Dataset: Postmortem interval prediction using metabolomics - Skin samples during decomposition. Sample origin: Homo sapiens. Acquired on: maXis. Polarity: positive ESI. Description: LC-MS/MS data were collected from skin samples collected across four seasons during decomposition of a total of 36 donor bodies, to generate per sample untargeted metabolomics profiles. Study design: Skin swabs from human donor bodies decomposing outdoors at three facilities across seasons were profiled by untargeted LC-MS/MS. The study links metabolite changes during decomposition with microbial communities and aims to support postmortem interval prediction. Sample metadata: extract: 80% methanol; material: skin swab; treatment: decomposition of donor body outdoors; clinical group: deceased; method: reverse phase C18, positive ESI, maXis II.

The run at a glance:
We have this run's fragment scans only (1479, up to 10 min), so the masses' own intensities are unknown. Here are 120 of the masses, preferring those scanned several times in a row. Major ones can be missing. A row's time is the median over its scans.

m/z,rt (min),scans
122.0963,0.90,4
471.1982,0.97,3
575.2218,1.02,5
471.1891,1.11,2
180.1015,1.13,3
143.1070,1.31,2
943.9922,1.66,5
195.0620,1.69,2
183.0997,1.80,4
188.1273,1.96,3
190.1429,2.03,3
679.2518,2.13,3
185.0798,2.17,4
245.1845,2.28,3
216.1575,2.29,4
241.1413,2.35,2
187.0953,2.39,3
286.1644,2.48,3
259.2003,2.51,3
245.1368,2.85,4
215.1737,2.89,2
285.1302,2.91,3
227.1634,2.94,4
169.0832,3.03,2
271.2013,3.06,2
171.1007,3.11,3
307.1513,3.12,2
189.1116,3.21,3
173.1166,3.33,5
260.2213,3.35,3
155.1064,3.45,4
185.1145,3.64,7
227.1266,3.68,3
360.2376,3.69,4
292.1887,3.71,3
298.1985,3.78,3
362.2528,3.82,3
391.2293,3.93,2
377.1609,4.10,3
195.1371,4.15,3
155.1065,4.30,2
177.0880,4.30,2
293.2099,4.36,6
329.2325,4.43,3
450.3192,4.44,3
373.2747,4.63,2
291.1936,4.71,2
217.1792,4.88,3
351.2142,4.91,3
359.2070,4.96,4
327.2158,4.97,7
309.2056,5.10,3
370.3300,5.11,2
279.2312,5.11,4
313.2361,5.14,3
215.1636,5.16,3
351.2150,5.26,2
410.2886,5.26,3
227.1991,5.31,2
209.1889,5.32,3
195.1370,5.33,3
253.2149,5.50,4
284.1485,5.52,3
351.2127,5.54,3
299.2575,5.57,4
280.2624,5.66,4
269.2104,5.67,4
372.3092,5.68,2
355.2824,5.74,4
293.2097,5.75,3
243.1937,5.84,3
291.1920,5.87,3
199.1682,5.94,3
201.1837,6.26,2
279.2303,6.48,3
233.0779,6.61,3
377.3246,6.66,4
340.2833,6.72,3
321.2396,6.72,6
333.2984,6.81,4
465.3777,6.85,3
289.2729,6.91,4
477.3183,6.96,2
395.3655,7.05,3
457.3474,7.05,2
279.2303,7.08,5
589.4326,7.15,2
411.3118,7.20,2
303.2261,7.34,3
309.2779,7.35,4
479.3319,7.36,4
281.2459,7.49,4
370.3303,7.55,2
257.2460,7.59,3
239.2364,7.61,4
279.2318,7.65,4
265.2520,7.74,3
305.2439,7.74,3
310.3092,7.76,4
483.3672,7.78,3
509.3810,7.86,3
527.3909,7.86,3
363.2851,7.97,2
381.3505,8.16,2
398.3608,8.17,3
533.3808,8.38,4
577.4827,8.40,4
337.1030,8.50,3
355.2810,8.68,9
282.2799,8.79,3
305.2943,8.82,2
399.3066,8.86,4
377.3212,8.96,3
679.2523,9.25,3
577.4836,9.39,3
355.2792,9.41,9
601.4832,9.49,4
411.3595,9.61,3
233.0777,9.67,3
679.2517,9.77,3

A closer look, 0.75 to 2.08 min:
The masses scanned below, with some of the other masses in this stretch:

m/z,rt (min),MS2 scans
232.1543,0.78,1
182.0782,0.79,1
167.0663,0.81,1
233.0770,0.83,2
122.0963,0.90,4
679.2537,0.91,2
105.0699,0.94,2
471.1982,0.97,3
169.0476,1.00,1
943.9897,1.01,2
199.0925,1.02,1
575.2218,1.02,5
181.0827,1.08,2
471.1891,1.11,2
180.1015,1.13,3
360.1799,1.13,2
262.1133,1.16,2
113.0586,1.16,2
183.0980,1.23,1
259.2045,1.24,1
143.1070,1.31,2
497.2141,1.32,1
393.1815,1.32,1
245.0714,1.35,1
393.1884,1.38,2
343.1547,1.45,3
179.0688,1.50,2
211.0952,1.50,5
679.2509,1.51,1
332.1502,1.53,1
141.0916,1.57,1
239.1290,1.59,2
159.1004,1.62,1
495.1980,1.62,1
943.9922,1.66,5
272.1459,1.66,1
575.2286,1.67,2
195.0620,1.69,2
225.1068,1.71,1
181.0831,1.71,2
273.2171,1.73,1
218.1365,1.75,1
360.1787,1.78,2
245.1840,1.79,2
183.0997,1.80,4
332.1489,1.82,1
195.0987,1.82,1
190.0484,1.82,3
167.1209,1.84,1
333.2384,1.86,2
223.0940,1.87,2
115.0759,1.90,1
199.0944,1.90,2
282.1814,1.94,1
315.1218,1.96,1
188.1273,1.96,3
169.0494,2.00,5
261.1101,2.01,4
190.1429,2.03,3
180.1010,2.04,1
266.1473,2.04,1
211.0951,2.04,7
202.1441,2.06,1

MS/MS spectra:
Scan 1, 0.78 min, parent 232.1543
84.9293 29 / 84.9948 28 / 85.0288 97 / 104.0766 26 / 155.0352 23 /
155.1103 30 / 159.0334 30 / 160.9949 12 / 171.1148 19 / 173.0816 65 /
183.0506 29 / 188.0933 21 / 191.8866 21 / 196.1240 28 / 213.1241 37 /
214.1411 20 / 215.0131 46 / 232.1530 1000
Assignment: Tentative composition C11H22NO4+.

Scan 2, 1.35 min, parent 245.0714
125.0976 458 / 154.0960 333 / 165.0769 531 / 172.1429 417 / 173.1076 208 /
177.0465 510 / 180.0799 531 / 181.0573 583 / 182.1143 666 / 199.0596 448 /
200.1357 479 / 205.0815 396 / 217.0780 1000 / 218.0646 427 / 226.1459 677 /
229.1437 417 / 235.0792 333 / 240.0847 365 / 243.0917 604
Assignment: Neutral losses: CO to 217.0780, CH2O2 + H2O to 181.0573. Fragments with one fitting formula: 125.0976 C8H13O+. No confident formula. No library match.

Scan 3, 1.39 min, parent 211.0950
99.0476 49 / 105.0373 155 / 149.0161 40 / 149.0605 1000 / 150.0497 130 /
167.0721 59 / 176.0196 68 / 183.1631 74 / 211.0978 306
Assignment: [M+H]+ of C11H14O4, probably 2-(2-Hydroxyethoxy)ethyl benzoate, O=C(OCCOCCO)c1ccccc1. Estimated probability 0.77. Likely class: Benzene and substituted derivatives. This scan alone may not settle the call.
Ranked candidates for C11H14O4 [M+H]+: 77% 2-(2-Hydroxyethoxy)ethyl benzoate, O=C(OCCOCCO)c1ccccc1; 23% other
Assigned peaks: 211.0978: C11H15O4+ precursor; 167.0721: C9H11O3+; 149.0605: C9H9O2+ (piece *CCOC(=O)c1ccccc1)

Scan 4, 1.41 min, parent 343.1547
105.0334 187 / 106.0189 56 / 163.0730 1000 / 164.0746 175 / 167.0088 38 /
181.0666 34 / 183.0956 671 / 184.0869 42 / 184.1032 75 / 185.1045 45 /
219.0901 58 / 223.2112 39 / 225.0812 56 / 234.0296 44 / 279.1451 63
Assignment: Tentative composition C20H23O5+. This scan alone may not settle the call. Much of the strong signal is not assigned to this ion.

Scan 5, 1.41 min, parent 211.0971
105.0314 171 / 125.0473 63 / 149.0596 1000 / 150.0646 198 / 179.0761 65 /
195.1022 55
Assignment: [M+H]+ of C11H14O4, probably 2-(2-Hydroxyethoxy)ethyl benzoate, O=C(OCCOCCO)c1ccccc1. This scan alone may not settle the call. Estimated probability 0.74.
Ranked candidates for C11H14O4 [M+H]+: 74% 2-(2-Hydroxyethoxy)ethyl benzoate, O=C(OCCOCCO)c1ccccc1; 26% other
Assigned peaks: 149.0596: C9H9O2+ (piece *CCOC(=O)c1ccccc1)

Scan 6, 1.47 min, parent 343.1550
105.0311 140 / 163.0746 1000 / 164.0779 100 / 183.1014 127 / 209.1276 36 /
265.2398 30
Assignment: Tentatively Di(propylene glycol) dibenzoate, CC(COCC(C)OC(=O)c1ccccc1)OC(=O)c1ccccc1 or a related isomer (C20H22O5, [M+H]+). Estimated probability 0.59.
Ranked candidates for C20H22O5 [M+H]+: 30% Di(propylene glycol) dibenzoate, CC(COCC(C)OC(=O)c1ccccc1)OC(=O)c1ccccc1; 20% 2-(2-benzoyloxypropoxy)propyl benzoate, CC(COC(=O)c1ccccc1)OCC(C)OC(=O)c1ccccc1; 10% 3-(3-benzoyloxypropoxy)propyl benzoate, O=C(OCCCOCCCOC(=O)c1ccccc1)c1ccccc1; 4% 3-(2-benzoyloxypropoxy)propyl benzoate, CC(COCCCOC(=O)c1ccccc1)OC(=O)c1ccccc1; 36% other
Assigned peaks: 183.1014: C10H15O3+; 163.0746: C10H11O2+

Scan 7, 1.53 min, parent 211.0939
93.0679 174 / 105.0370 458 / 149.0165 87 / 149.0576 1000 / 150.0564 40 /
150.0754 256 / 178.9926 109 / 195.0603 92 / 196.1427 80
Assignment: Tentative composition C11H15O4+. This scan alone may not settle the call. Much of the strong signal is not assigned to this ion.

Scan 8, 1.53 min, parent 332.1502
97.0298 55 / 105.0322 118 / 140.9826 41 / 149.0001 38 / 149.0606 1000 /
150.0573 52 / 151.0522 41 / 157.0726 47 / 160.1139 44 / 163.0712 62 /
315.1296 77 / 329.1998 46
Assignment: [M+NH4]+ of C18H18O5, probably Diethylene glycol dibenzoate, O=C(OCCOCCOC(=O)c1ccccc1)c1ccccc1. Estimated probability 0.83.
Ranked candidates for C18H18O5 [M+NH4]+: 83% Diethylene glycol dibenzoate, O=C(OCCOCCOC(=O)c1ccccc1)c1ccccc1; 17% other
Assigned peaks: 160.1139: C11H14N+; 149.0606: C9H9O2+ (piece *CCOC(=O)c1ccccc1); 105.0322: C7H5O+ benzoyl; 97.0298: C5H5O2+

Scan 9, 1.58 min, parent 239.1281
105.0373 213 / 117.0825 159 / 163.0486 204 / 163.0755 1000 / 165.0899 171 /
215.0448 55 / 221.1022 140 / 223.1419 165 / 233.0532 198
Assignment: Ion C13H19O4+, likely [M+H]+ of C13H18O4; structure open. Estimated probability 0.88. Likely class: Benzene and substituted derivatives. This scan alone may not settle the call.
Assigned peaks: 165.0899: C10H13O2+; 163.0755: C10H11O2+

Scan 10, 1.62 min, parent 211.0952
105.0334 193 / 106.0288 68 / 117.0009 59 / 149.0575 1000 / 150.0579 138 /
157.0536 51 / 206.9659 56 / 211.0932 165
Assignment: Ion formula C11H15O4+; adduct and structure open. This scan alone may not settle the call. Much of the strong signal is not assigned to this ion.

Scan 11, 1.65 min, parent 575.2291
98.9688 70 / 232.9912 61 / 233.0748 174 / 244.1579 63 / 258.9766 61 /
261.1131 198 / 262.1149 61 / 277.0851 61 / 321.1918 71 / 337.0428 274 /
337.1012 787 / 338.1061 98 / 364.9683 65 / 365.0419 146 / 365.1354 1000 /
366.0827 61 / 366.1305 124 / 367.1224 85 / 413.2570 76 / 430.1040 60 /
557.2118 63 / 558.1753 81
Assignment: Tentative composition C31H36NaO9+. This scan alone may not settle the call. Estimated probability 0.70.
Assigned peaks: 557.2118: C31H34NaO8+; 337.1012: C18H18NaO5+; 321.1918: C15H29O7+; 261.1131: C15H17O4+

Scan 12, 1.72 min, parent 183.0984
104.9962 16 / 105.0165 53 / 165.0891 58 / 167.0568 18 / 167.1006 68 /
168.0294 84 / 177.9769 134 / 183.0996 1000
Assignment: Likely inorganic or metal-containing ion. This scan alone may not settle the call. Estimated probability 0.74.

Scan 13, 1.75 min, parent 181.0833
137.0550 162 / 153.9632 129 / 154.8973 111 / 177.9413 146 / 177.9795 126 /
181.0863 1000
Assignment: Tentative composition C10H13O3+. This scan alone may not settle the call.

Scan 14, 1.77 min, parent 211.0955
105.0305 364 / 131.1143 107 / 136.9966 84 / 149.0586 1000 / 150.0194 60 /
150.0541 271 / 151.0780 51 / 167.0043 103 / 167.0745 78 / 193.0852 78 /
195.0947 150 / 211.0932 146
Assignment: [M+H]+ of C11H14O4; best candidate, uncertain: 2-(2-Hydroxyethoxy)ethyl benzoate, O=C(OCCOCCO)c1ccccc1. This scan alone may not settle the call. Estimated probability 0.52.
Ranked candidates for C11H14O4 [M+H]+: 52% 2-(2-Hydroxyethoxy)ethyl benzoate, O=C(OCCOCCO)c1ccccc1; 3% 2-(1-hydroxyethoxy)ethyl benzoate, CC(O)OCCOC(=O)c1ccccc1; 45% other
Assigned peaks: 193.0852: C11H13O3+; 149.0586: C9H9O2+

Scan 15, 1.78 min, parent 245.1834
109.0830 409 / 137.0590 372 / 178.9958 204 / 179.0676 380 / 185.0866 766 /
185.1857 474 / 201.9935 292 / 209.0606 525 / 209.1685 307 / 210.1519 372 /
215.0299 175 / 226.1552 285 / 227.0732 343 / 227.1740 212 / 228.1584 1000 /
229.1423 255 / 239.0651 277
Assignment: Tentative composition C12H25N2O3+. The call may need more than this one scan.

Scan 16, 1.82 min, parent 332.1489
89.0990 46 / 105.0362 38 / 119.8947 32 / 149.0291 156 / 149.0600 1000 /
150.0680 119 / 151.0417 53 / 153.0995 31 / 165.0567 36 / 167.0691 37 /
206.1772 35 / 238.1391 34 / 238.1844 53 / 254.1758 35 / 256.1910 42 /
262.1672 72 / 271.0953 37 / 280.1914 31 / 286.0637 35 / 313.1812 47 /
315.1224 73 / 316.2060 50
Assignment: [M+NH4]+ of C18H18O5, probably Diethylene glycol dibenzoate, O=C(OCCOCCOC(=O)c1ccccc1)c1ccccc1. This scan alone may not settle the call. Estimated probability 0.85.
Ranked candidates for C18H18O5 [M+NH4]+: 85% Diethylene glycol dibenzoate, O=C(OCCOCCOC(=O)c1ccccc1)c1ccccc1; 15% other
Assigned peaks: 315.1224: C18H19O5+; 149.0600: C9H9O2+ (piece *CCOC(=O)c1ccccc1)

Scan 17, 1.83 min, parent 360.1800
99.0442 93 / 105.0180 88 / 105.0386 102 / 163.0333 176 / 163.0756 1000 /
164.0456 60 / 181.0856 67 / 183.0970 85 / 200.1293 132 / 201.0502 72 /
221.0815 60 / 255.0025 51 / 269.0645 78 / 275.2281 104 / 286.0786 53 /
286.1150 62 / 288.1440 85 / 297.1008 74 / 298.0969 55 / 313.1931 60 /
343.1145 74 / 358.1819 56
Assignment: [M+NH4]+ of C20H22O5; probably Di(propylene glycol) dibenzoate, CC(COCC(C)OC(=O)c1ccccc1)OC(=O)c1ccccc1 or a near isomer. This scan alone may not settle the call. Estimated probability 0.79.
Ranked candidates for C20H22O5 [M+NH4]+: 46% Di(propylene glycol) dibenzoate, CC(COCC(C)OC(=O)c1ccccc1)OC(=O)c1ccccc1; 19% 2-(2-benzoyloxypropoxy)propyl benzoate, CC(COC(=O)c1ccccc1)OCC(C)OC(=O)c1ccccc1; 9% 2-(1-benzoyloxypropan-2-yloxy)propyl benzoate, CC(COC(=O)c1ccccc1)OC(C)COC(=O)c1ccccc1; 8% 3-(3-benzoyloxypropoxy)propyl benzoate, O=C(OCCCOCCCOC(=O)c1ccccc1)c1ccccc1; 18% other
Assigned peaks: 221.0815: C12H13O4+; 200.1293: C10H18NO3+; 181.0856: C10H13O3+; 163.0756: C10H11O2+; 105.0180: C3H5O4+; 99.0442: C5H7O2+

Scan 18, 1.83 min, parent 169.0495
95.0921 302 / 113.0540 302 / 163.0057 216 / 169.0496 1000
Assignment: Tentative composition C8H9O4+. This scan alone may not settle the call.

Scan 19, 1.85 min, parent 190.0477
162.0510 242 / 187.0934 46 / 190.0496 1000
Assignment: Ion formula C10H8NO3+; adduct and structure open. This scan alone may not settle the call.

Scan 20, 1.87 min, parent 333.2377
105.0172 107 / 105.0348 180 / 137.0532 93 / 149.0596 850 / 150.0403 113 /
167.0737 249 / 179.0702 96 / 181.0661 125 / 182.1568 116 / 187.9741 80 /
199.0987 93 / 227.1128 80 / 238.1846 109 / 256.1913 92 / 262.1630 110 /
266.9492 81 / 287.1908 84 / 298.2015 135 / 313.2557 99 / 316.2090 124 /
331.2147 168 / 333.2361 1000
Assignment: Neutral losses: H2O + NH3 to 298.2015. Fragments with one fitting formula: 105.0172 C3H5O4+. No confident formula. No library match.

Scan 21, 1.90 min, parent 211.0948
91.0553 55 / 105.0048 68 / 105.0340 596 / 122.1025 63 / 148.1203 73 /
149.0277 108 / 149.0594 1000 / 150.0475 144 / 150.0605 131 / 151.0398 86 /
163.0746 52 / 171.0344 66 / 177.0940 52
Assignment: [M+H]+ of C11H14O4, probably 2-(2-Hydroxyethoxy)ethyl benzoate, O=C(OCCOCCO)c1ccccc1. Estimated probability 0.73.
Ranked candidates for C11H14O4 [M+H]+: 73% 2-(2-Hydroxyethoxy)ethyl benzoate, O=C(OCCOCCO)c1ccccc1; 27% other
Assigned peaks: 163.0746: C10H11O2+; 151.0398: C8H7O3+; 149.0594: C9H9O2+ (piece *CCOC(=O)c1ccccc1); 105.0340: C7H5O+ benzoyl; 91.0553: C7H7+

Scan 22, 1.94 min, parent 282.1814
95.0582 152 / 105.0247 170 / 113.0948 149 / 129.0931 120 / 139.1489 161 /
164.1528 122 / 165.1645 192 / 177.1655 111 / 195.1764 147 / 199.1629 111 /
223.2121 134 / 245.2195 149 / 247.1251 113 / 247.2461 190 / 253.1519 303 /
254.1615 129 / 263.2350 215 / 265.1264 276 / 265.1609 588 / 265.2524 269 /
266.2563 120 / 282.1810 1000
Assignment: Fragments with one fitting formula: 165.1645 C12H21+, 139.1489 C10H19+. No confident formula. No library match.

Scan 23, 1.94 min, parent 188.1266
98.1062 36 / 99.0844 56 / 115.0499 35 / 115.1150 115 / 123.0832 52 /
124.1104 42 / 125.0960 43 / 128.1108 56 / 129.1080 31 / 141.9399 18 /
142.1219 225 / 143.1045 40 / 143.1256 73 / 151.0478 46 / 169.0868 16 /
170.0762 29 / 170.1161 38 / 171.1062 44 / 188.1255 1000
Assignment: Neutral losses: H2O to 170.1161, CH3NO to 143.1045, CH2O2 to 142.1219, CH2O2 + H2O to 124.1104. No confident formula. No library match.

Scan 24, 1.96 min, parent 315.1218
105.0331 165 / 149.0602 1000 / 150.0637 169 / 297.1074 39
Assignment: [M+H]+ of C18H18O5, probably Diethylene glycol dibenzoate, O=C(OCCOCCOC(=O)c1ccccc1)c1ccccc1. This scan alone may not settle the call. Estimated probability 0.87.
Ranked candidates for C18H18O5 [M+H]+: 87% Diethylene glycol dibenzoate, O=C(OCCOCCOC(=O)c1ccccc1)c1ccccc1; 13% other
Assigned peaks: 149.0602: C9H9O2+ (piece *CCOC(=O)c1ccccc1); 105.0331: C7H5O+ benzoyl

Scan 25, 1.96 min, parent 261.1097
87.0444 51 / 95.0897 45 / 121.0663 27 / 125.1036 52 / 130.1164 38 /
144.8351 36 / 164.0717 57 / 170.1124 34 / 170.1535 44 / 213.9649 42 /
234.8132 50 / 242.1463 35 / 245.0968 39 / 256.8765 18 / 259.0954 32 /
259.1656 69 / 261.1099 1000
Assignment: Tentative composition C13H18NaO4+. This ion alone may not settle the call.

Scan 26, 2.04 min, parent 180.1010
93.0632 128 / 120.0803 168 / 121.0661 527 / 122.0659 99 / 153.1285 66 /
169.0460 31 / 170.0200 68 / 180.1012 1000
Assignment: Ion C10H14NO2+, likely [M+H]+ of C10H13NO2; structure open. Estimated probability 0.87.
Ranked candidates for C10H13NO2 [M+H]+: 10% methyl (2S)-(methylamino)(phenyl)acetate, CNC(C(=O)OC)c1ccccc1; 3% methyl (3R)-3-amino-3-phenylpropanoate, COC(=O)CC(N)c1ccccc1; 87% other
Assigned peaks: 180.1012: C10H14NO2+ precursor; 121.0661: C8H9O+; 120.0803: C8H10N+

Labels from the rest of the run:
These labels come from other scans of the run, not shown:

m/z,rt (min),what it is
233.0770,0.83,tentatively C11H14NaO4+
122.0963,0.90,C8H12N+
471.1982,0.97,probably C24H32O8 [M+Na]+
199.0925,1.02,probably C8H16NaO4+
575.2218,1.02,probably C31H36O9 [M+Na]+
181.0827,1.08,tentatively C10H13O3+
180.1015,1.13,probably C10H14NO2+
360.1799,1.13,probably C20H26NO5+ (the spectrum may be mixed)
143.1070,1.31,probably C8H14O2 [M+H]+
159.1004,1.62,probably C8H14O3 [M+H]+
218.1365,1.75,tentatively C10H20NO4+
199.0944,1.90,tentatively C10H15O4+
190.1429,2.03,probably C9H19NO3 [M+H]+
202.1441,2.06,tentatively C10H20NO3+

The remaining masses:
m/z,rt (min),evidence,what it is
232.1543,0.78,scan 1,tentatively C11H22NO4+
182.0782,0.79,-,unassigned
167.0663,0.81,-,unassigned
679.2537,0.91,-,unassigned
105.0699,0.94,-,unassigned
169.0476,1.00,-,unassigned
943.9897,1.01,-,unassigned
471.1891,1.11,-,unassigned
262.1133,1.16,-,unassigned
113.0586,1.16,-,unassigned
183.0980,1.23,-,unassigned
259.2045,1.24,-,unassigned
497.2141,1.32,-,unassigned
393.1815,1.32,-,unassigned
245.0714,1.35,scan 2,unassigned
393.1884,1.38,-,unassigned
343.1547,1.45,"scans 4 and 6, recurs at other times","tentatively Di(propylene glycol) dibenzoate or an isomer, C20H22O5 [M+H]+, usually a lab contaminant (perhaps background, or a peak's tail)"
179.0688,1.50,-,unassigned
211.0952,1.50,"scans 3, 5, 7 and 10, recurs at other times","likely 2-(2-Hydroxyethoxy)ethyl benzoate, C11H14O4 [M+H]+, usually a lab contaminant (perhaps background, or a peak's tail)"
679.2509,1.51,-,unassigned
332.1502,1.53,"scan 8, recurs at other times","likely Diethylene glycol dibenzoate, C18H18O5 [M+NH4]+, usually a lab contaminant (perhaps background, or a peak's tail)"
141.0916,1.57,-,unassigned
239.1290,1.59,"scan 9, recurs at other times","probably C13H18O4 [M+H]+ (perhaps background, or a peak's tail)"
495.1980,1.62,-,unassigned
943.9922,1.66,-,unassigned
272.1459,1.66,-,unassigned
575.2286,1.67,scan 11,tentatively C31H36NaO9+
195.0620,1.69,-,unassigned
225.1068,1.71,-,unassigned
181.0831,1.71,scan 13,tentatively C10H13O3+
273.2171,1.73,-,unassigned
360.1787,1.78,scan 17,"likely Di(propylene glycol) dibenzoate or an isomer, C20H22O5 [M+NH4]+, usually a lab contaminant"
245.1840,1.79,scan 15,tentatively C12H25N2O3+
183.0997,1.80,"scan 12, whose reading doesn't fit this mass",unassigned
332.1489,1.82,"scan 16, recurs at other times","likely Diethylene glycol dibenzoate, C18H18O5 [M+NH4]+, usually a lab contaminant (perhaps background, or a peak's tail)"
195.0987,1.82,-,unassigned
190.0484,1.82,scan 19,probably C10H8NO3+
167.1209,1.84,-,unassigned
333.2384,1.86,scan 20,unassigned
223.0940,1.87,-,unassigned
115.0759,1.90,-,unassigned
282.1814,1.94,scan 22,unassigned
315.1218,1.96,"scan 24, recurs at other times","likely Diethylene glycol dibenzoate, C18H18O5 [M+H]+, usually a lab contaminant (perhaps background, or a peak's tail)"
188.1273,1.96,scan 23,unassigned
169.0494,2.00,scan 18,tentatively C8H9O4+
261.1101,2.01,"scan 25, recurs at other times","tentatively C13H18NaO4+ (perhaps background, or a peak's tail)"
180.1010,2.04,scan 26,probably C10H13NO2 [M+H]+
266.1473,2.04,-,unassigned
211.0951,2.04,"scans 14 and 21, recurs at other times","likely 2-(2-Hydroxyethoxy)ethyl benzoate, C11H14O4 [M+H]+, usually a lab contaminant (perhaps background, or a peak's tail)"